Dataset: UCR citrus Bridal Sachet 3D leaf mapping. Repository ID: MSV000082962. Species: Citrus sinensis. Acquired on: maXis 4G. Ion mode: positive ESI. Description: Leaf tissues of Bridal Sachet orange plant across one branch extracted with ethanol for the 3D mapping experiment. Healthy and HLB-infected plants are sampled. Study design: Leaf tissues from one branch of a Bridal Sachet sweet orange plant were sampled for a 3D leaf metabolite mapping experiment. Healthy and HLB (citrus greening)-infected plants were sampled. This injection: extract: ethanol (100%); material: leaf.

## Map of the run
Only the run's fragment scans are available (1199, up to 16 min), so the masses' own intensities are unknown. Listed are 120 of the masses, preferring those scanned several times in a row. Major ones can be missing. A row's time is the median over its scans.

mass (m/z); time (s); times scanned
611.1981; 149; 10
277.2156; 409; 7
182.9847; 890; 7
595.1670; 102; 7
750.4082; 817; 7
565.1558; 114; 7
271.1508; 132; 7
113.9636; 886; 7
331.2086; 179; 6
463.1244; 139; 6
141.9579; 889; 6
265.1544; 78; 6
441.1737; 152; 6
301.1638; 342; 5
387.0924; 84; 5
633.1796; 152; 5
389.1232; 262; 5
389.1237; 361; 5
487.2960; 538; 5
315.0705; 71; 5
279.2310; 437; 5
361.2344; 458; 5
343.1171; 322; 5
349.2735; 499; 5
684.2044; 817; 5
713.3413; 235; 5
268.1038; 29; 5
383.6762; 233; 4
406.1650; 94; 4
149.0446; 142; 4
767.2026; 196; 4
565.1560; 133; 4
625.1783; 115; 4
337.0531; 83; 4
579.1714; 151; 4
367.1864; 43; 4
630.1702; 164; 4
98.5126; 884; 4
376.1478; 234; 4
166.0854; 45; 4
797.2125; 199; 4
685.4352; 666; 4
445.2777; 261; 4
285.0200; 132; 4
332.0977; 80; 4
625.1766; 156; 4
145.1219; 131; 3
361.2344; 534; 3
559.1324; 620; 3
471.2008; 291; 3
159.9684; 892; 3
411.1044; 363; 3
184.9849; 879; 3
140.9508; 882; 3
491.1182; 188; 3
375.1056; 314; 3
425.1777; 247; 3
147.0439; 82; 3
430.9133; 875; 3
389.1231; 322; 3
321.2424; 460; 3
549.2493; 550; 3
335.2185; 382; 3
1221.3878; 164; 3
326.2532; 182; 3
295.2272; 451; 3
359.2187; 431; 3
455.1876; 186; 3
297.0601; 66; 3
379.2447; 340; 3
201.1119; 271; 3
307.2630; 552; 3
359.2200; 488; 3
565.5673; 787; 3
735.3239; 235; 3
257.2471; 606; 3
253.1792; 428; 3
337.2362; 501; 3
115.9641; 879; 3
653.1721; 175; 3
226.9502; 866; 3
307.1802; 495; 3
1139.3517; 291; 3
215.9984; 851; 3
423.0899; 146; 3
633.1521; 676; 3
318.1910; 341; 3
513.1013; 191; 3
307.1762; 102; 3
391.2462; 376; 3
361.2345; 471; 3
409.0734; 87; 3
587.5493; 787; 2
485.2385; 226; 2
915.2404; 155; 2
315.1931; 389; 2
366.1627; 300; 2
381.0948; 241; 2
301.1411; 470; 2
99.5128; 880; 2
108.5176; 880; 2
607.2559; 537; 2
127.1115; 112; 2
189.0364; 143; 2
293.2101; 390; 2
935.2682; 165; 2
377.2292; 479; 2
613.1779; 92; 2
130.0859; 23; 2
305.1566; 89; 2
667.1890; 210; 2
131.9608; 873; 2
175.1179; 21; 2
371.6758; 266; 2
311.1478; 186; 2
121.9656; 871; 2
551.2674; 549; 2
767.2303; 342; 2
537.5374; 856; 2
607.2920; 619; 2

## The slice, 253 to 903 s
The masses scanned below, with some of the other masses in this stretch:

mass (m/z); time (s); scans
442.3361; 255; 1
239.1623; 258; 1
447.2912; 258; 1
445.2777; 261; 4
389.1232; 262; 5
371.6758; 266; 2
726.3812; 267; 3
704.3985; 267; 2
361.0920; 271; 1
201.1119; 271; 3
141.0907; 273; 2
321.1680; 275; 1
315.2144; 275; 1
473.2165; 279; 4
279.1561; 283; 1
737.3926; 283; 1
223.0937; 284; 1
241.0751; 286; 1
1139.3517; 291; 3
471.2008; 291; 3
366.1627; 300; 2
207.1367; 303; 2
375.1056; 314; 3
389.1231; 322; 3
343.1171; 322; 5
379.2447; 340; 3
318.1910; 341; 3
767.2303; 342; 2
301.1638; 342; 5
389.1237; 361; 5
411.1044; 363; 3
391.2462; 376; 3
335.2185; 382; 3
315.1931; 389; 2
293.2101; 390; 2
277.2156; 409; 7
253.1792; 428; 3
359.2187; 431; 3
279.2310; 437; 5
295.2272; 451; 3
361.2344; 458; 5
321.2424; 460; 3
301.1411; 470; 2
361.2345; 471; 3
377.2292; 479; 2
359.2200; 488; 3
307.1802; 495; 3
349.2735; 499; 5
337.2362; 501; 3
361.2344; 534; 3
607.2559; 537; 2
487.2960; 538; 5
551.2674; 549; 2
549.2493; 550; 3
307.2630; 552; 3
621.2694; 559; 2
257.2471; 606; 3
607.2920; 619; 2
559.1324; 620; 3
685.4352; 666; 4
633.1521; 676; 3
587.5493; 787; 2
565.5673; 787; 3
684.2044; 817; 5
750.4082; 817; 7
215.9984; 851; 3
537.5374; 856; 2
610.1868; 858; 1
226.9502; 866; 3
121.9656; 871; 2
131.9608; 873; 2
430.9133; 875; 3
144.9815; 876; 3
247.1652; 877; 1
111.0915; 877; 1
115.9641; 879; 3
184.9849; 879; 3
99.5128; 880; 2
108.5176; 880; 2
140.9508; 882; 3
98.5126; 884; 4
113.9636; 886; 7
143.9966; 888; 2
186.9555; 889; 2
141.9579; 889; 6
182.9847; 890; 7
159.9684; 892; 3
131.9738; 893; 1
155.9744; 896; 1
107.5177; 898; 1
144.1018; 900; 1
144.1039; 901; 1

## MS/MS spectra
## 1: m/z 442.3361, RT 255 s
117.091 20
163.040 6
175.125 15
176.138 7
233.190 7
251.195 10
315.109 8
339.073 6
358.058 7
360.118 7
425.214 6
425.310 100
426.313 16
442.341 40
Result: [M+NH4]+ of C21H44O8; a weak lead is PPG (7), CC(O)COC(C)COC(C)COC(C)COC(C)COC(C)COC(C)CO or something close to it. This scan alone may not settle the call.
Assigned peaks: 117.091 = C6H13O2+; 233.190 = C16H25O+; 425.310 = C21H45O8+ (NH3 lost); 442.341 = C21H48NO8+ (precursor)
Possible structures for C21H44O8 [M+NH4]+ (probability): 0.27 PPG (7), CC(O)COC(C)COC(C)COC(C)COC(C)COC(C)COC(C)CO; 0.73 none of these

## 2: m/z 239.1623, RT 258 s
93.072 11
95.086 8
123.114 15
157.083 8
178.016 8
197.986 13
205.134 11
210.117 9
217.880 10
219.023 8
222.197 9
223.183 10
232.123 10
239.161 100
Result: The ion is C12H24NaO3+. This ion alone may not settle the call.

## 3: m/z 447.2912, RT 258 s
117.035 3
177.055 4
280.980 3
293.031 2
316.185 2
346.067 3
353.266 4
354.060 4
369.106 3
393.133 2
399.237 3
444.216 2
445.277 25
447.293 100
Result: Comes out with scan 1, and together they fit one molecule, C21H44O8, as [M+NH4]+ there and [M+Na]+ here. So this ion is probably C21H44NaO8+.

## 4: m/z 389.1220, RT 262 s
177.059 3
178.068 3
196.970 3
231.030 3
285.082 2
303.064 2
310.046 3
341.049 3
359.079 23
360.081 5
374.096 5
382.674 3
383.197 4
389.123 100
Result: The ion is C20H21O8+. This scan alone may not settle the call.

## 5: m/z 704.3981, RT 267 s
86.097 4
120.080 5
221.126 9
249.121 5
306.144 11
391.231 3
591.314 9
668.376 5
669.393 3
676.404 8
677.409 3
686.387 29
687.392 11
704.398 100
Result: Likely formula C34H53N7O9 ([M+H]+, ion C34H54N7O9+).
Assigned peaks: 86.097 = C5H12N+; 120.080 = C8H10N+; 221.126 = C12H17N2O2+; 668.376 = C34H50N7O7+ (2 H2O lost); 676.404 = C33H54N7O8+ (CO lost); 686.387 = C34H52N7O8+ (H2O lost); 704.398 = C34H54N7O9+ (precursor)

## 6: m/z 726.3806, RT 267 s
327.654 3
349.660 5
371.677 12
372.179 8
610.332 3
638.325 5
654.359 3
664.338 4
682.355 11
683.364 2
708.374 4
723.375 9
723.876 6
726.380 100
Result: Comes out with scan 5, and the two masses fit one molecule, C34H53N7O9, as [M+H]+ there and [M+Na]+ here. That would make the ion C34H53N7NaO9+.

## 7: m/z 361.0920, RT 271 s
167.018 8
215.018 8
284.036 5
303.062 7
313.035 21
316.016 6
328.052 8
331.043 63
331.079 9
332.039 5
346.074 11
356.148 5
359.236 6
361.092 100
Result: Likely formula C18H16O8 ([M+H]+, ion C18H17O8+). Class: Flavonoids.
Assigned peaks: 167.018 = C4H7O7+ (C14H10O lost); 215.018 = C8H7O7+ (C10H10O lost); 313.035 = C16H9O7+; 331.043 = C16H11O8+ (C2H6 lost); 331.079 = C17H15O7+ (CH2O lost); 361.092 = C18H17O8+ (precursor)
Possible structures for C18H16O8 [M+H]+ (probability): 0.13 Sideritoflavone, COc1c(OC)c(O)c2c(=O)cc(-c3ccc(O)c(O)c3)oc2c1OC; 0.04 Thymonin, COc1cc(-c2cc(=O)c3c(O)c(O)c(OC)c(OC)c3o2)ccc1O; 0.04 5,2',3'-Trihydroxy-3,7,8-trimethoxyflavone, COc1cc(O)c2c(=O)c(OC)c(-c3cccc(O)c3O)oc2c1OC; 0.79 none of these

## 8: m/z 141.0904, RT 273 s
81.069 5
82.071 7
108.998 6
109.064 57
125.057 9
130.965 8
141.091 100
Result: The ion is C8H13O2+. This scan alone may not settle the call.
Assigned peaks: 81.069 = C6H9+ (C2H4O2 lost); 109.064 = C7H9O+ (CH4O lost); 141.091 = C8H13O2+ (precursor)
Possible structures for C8H12O2 [M+H]+ (probability): 0.07 methyl (2E)-4-methylhexa-2,5-dienoate, C=CC(C)C=CC(=O)OC; 0.05 methyl spiro[2.3]hexane-6-carboxylate, COC(=O)C1CCC12CC2; 0.88 none of these

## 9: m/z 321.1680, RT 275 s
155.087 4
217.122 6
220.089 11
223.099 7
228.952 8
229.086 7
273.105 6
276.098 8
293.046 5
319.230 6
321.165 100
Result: Best ion formula, uncertain: C16H26NaO5+. This ion alone may not settle the call.

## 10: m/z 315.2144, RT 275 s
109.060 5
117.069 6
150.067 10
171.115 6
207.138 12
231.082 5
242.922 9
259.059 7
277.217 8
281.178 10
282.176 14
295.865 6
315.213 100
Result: The ion is C15H32NaO5+. This ion alone may not settle the call.

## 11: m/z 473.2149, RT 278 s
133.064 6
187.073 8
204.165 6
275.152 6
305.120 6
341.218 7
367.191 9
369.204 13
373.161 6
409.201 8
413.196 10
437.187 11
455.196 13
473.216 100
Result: Best ion formula, uncertain: C24H34NaO8+.
Assigned peaks: 133.064 = C9H9O+; 367.191 = C23H27O4+; 409.201 = C23H30NaO5+ (CH2O2 + H2O lost); 413.196 = C24H29O6+; 473.216 = C24H34NaO8+ (precursor)

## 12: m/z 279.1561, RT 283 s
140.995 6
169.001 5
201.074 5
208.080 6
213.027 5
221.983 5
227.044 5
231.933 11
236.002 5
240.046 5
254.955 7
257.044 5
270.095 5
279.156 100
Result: Best ion formula, uncertain: C14H24NaO4+. This ion alone may not settle the call.

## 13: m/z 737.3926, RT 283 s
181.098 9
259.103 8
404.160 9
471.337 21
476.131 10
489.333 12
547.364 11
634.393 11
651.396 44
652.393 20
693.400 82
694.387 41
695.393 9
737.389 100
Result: Best ion formula, uncertain: C43H53N4O7+. This scan alone may not settle the call.
Assigned peaks: 181.098 = C9H13N2O2+; 259.103 = C9H15N4O5+; 693.400 = C42H53N4O5+ (CO2 lost); 694.387 = C42H52N3O6+ (HNCO lost); 737.389 = C43H53N4O7+ (precursor)

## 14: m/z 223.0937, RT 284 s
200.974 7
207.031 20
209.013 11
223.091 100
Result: Reads as siloxane background ion. This scan alone may not settle the call.

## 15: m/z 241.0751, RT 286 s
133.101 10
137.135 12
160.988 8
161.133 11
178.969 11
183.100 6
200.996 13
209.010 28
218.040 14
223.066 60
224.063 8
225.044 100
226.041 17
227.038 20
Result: Reads as siloxane background ion. This scan alone may not settle the call.

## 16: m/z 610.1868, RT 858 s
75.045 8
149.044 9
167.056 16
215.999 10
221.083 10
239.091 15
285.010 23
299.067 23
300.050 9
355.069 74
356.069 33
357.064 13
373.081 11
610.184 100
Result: Reads as siloxane background ion. This scan alone may not settle the call.

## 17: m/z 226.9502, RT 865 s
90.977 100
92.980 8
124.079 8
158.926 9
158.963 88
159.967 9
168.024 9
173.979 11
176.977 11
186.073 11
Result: Reads as salt cluster ion. This scan alone may not settle the call.

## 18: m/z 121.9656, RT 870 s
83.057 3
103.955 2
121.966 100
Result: Reads as inorganic or metal-containing ion. This scan alone may not settle the call.

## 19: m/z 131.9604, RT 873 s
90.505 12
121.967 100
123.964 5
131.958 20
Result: Reads as inorganic or metal-containing ion. This scan alone may not settle the call.

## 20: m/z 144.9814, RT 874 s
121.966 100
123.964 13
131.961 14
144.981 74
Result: Reads as inorganic or metal-containing ion.

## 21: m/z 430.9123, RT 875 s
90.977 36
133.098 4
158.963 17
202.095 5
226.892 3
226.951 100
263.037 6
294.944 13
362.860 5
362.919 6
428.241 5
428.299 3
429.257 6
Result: Reads as salt cluster ion.

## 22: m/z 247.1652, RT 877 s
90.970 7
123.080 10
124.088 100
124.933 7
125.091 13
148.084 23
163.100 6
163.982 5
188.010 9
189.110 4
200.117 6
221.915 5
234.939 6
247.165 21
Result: The ion is C12H19N6+. This scan alone may not settle the call.
Assigned peaks: 124.088 = C6H10N3+ (C6H9N3 lost); 247.165 = C12H19N6+ (precursor)

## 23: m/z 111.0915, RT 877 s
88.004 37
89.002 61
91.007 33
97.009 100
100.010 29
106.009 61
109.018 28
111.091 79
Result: Best ion formula, uncertain: C6H11N2+. This scan alone may not settle the call. Much of the strong signal is not assigned to this ion.

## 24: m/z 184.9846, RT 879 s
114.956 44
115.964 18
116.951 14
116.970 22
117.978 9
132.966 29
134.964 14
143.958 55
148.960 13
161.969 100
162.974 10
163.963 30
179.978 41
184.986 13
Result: Reads as inorganic or metal-containing ion.

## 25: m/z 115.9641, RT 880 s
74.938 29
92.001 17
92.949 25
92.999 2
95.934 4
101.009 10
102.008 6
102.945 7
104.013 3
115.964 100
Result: Reads as inorganic or metal-containing ion. This scan alone may not settle the call.

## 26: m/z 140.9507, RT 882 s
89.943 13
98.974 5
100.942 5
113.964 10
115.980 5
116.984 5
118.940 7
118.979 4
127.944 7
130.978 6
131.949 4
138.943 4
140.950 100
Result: Reads as inorganic or metal-containing ion. This scan alone may not settle the call.

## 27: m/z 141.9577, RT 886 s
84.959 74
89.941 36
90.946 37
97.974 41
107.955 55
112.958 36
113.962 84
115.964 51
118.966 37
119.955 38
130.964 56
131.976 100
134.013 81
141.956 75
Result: Reads as inorganic or metal-containing ion. This scan alone may not settle the call.

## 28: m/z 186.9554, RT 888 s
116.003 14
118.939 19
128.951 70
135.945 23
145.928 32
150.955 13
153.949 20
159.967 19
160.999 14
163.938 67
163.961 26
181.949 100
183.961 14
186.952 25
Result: Reads as inorganic or metal-containing ion. This scan alone may not settle the call.

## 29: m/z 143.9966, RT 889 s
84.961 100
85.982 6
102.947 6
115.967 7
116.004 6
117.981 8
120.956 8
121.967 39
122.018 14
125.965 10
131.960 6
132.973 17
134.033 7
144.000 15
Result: Reads as inorganic or metal-containing ion.

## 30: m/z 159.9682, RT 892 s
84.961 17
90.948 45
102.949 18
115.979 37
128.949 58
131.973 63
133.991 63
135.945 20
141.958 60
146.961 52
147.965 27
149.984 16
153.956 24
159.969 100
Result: Reads as inorganic or metal-containing ion.

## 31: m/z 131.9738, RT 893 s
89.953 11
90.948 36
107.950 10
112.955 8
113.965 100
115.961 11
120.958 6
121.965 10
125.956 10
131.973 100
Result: Reads as iron adduct ion (FeC2H6NO2+).

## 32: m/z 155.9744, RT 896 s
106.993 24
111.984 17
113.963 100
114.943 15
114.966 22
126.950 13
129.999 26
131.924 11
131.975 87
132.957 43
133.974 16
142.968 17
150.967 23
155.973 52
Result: Reads as inorganic or metal-containing ion.

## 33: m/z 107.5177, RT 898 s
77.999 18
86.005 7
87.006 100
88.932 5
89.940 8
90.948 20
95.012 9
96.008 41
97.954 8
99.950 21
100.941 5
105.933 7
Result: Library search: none. No formula scored well.

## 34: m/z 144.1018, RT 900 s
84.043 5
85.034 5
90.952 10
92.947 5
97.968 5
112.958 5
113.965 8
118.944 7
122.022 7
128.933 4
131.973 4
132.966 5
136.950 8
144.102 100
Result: Best ion formula, uncertain: C7H14NO2+.

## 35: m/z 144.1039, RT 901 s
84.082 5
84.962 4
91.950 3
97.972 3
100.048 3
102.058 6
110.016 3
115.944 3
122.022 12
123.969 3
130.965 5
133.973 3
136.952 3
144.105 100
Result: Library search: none. No formula scored well. Precursor loses C3H6 to 102.058, C2H4O2 to 84.082.

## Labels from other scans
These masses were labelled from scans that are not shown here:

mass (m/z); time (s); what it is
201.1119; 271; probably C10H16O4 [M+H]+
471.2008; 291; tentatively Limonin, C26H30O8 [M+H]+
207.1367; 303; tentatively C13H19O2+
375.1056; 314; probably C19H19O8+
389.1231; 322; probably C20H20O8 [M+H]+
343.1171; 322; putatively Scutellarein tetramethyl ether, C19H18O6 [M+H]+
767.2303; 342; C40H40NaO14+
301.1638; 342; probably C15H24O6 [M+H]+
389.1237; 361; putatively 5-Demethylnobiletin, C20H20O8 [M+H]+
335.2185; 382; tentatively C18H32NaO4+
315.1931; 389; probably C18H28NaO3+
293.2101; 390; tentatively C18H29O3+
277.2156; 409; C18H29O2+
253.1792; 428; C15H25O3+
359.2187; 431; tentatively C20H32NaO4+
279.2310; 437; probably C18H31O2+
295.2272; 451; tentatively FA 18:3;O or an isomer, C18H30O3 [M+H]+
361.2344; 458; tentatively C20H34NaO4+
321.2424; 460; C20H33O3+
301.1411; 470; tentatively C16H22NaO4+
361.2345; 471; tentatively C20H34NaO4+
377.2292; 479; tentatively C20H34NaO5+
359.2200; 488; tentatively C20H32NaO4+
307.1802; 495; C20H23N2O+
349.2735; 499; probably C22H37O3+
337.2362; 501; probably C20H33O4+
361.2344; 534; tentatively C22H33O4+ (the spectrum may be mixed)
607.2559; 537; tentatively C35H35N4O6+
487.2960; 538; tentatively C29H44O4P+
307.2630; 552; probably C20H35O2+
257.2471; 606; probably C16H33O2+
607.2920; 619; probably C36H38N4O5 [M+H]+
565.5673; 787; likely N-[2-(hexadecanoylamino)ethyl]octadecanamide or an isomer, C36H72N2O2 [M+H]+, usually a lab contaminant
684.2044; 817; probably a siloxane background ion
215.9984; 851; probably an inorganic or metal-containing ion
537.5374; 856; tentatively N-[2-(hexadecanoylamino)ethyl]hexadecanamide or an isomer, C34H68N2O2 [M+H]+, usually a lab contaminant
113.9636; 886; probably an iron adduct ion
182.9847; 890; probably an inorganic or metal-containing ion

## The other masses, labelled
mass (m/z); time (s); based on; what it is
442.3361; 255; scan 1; tentatively PPG (7) or an isomer, C21H44O8 [M+NH4]+, usually a lab contaminant
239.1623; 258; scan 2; probably C12H24NaO3+
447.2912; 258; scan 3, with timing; probably [M+Na]+ of the molecule that gives 442.3361 (tentatively PPG (7) or an isomer), usually a lab contaminant
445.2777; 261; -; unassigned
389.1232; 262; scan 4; probably C20H21O8+
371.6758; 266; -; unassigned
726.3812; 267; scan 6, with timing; probably [M+Na]+ of the molecule that gives 704.3985 (C34H53N7O9)
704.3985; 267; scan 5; probably C34H53N7O9 [M+H]+
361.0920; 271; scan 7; probably C18H16O8 [M+H]+
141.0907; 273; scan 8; probably C8H13O2+
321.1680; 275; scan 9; tentatively C16H26NaO5+
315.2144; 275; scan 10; probably C15H32NaO5+
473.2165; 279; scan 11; tentatively C24H34NaO8+
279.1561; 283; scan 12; tentatively C14H24NaO4+
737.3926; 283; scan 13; tentatively C43H53N4O7+
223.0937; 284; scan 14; probably a siloxane background ion
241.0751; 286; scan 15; probably a siloxane background ion
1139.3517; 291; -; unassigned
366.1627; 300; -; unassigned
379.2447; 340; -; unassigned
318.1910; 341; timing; probably [M+NH4]+ of the molecule that gives 301.1638 (C15H24O6)
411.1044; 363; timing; probably [M+Na]+ of the molecule that gives 389.1237 (putatively 5-Demethylnobiletin)
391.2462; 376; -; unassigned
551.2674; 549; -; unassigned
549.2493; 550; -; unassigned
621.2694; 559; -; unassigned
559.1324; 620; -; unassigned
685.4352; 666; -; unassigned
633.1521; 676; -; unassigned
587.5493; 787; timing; probably [M+Na]+ of the molecule that gives 565.5673 (likely N-[2-(hexadecanoylamino)ethyl]octadecanamide or an isomer), usually a lab contaminant
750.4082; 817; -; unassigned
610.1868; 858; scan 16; probably a siloxane background ion
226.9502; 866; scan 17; probably a salt cluster ion
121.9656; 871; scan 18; probably an inorganic or metal-containing ion
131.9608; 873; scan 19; probably an inorganic or metal-containing ion
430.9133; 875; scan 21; probably a salt cluster ion
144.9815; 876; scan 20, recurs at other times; probably an inorganic or metal-containing ion (perhaps background, or a peak's tail)
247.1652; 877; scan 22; probably C12H19N6+
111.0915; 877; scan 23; tentatively C6H11N2+ (the spectrum may be mixed)
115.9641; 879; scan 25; probably an inorganic or metal-containing ion
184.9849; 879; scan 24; probably an inorganic or metal-containing ion
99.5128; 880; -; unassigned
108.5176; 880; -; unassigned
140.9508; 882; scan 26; probably an inorganic or metal-containing ion
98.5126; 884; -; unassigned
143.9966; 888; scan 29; probably an inorganic or metal-containing ion
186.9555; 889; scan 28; probably an inorganic or metal-containing ion
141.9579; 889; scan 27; probably an inorganic or metal-containing ion
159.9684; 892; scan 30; probably an inorganic or metal-containing ion
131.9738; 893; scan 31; probably an iron adduct ion
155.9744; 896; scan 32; probably an inorganic or metal-containing ion
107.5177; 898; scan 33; unassigned
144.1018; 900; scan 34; tentatively C7H14NO2+
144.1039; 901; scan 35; unassigned

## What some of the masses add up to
- At 255 s, 2 masses probably come from one molecule, tentatively PPG (7) or an isomer (C21H44O8), usually a lab contaminant: 442.3361 [M+NH4]+ and 447.2912 [M+Na]+.
- At 267 s, 2 masses probably come from one molecule, C34H53N7O9: 704.3985 [M+H]+ and 726.3812 [M+Na]+.
- At 342 s, 2 masses probably come from one molecule, C15H24O6: 301.1638 [M+H]+ and 318.1910 [M+NH4]+.
- At 361 s, 2 masses probably come from one molecule, putatively 5-Demethylnobiletin (C20H20O8): 389.1237 [M+H]+ and 411.1044 [M+Na]+.
- At 787 s, 2 masses probably come from one molecule, likely N-[2-(hexadecanoylamino)ethyl]octadecanamide or an isomer (C36H72N2O2), usually a lab contaminant: 565.5673 [M+H]+ and 587.5493 [M+Na]+.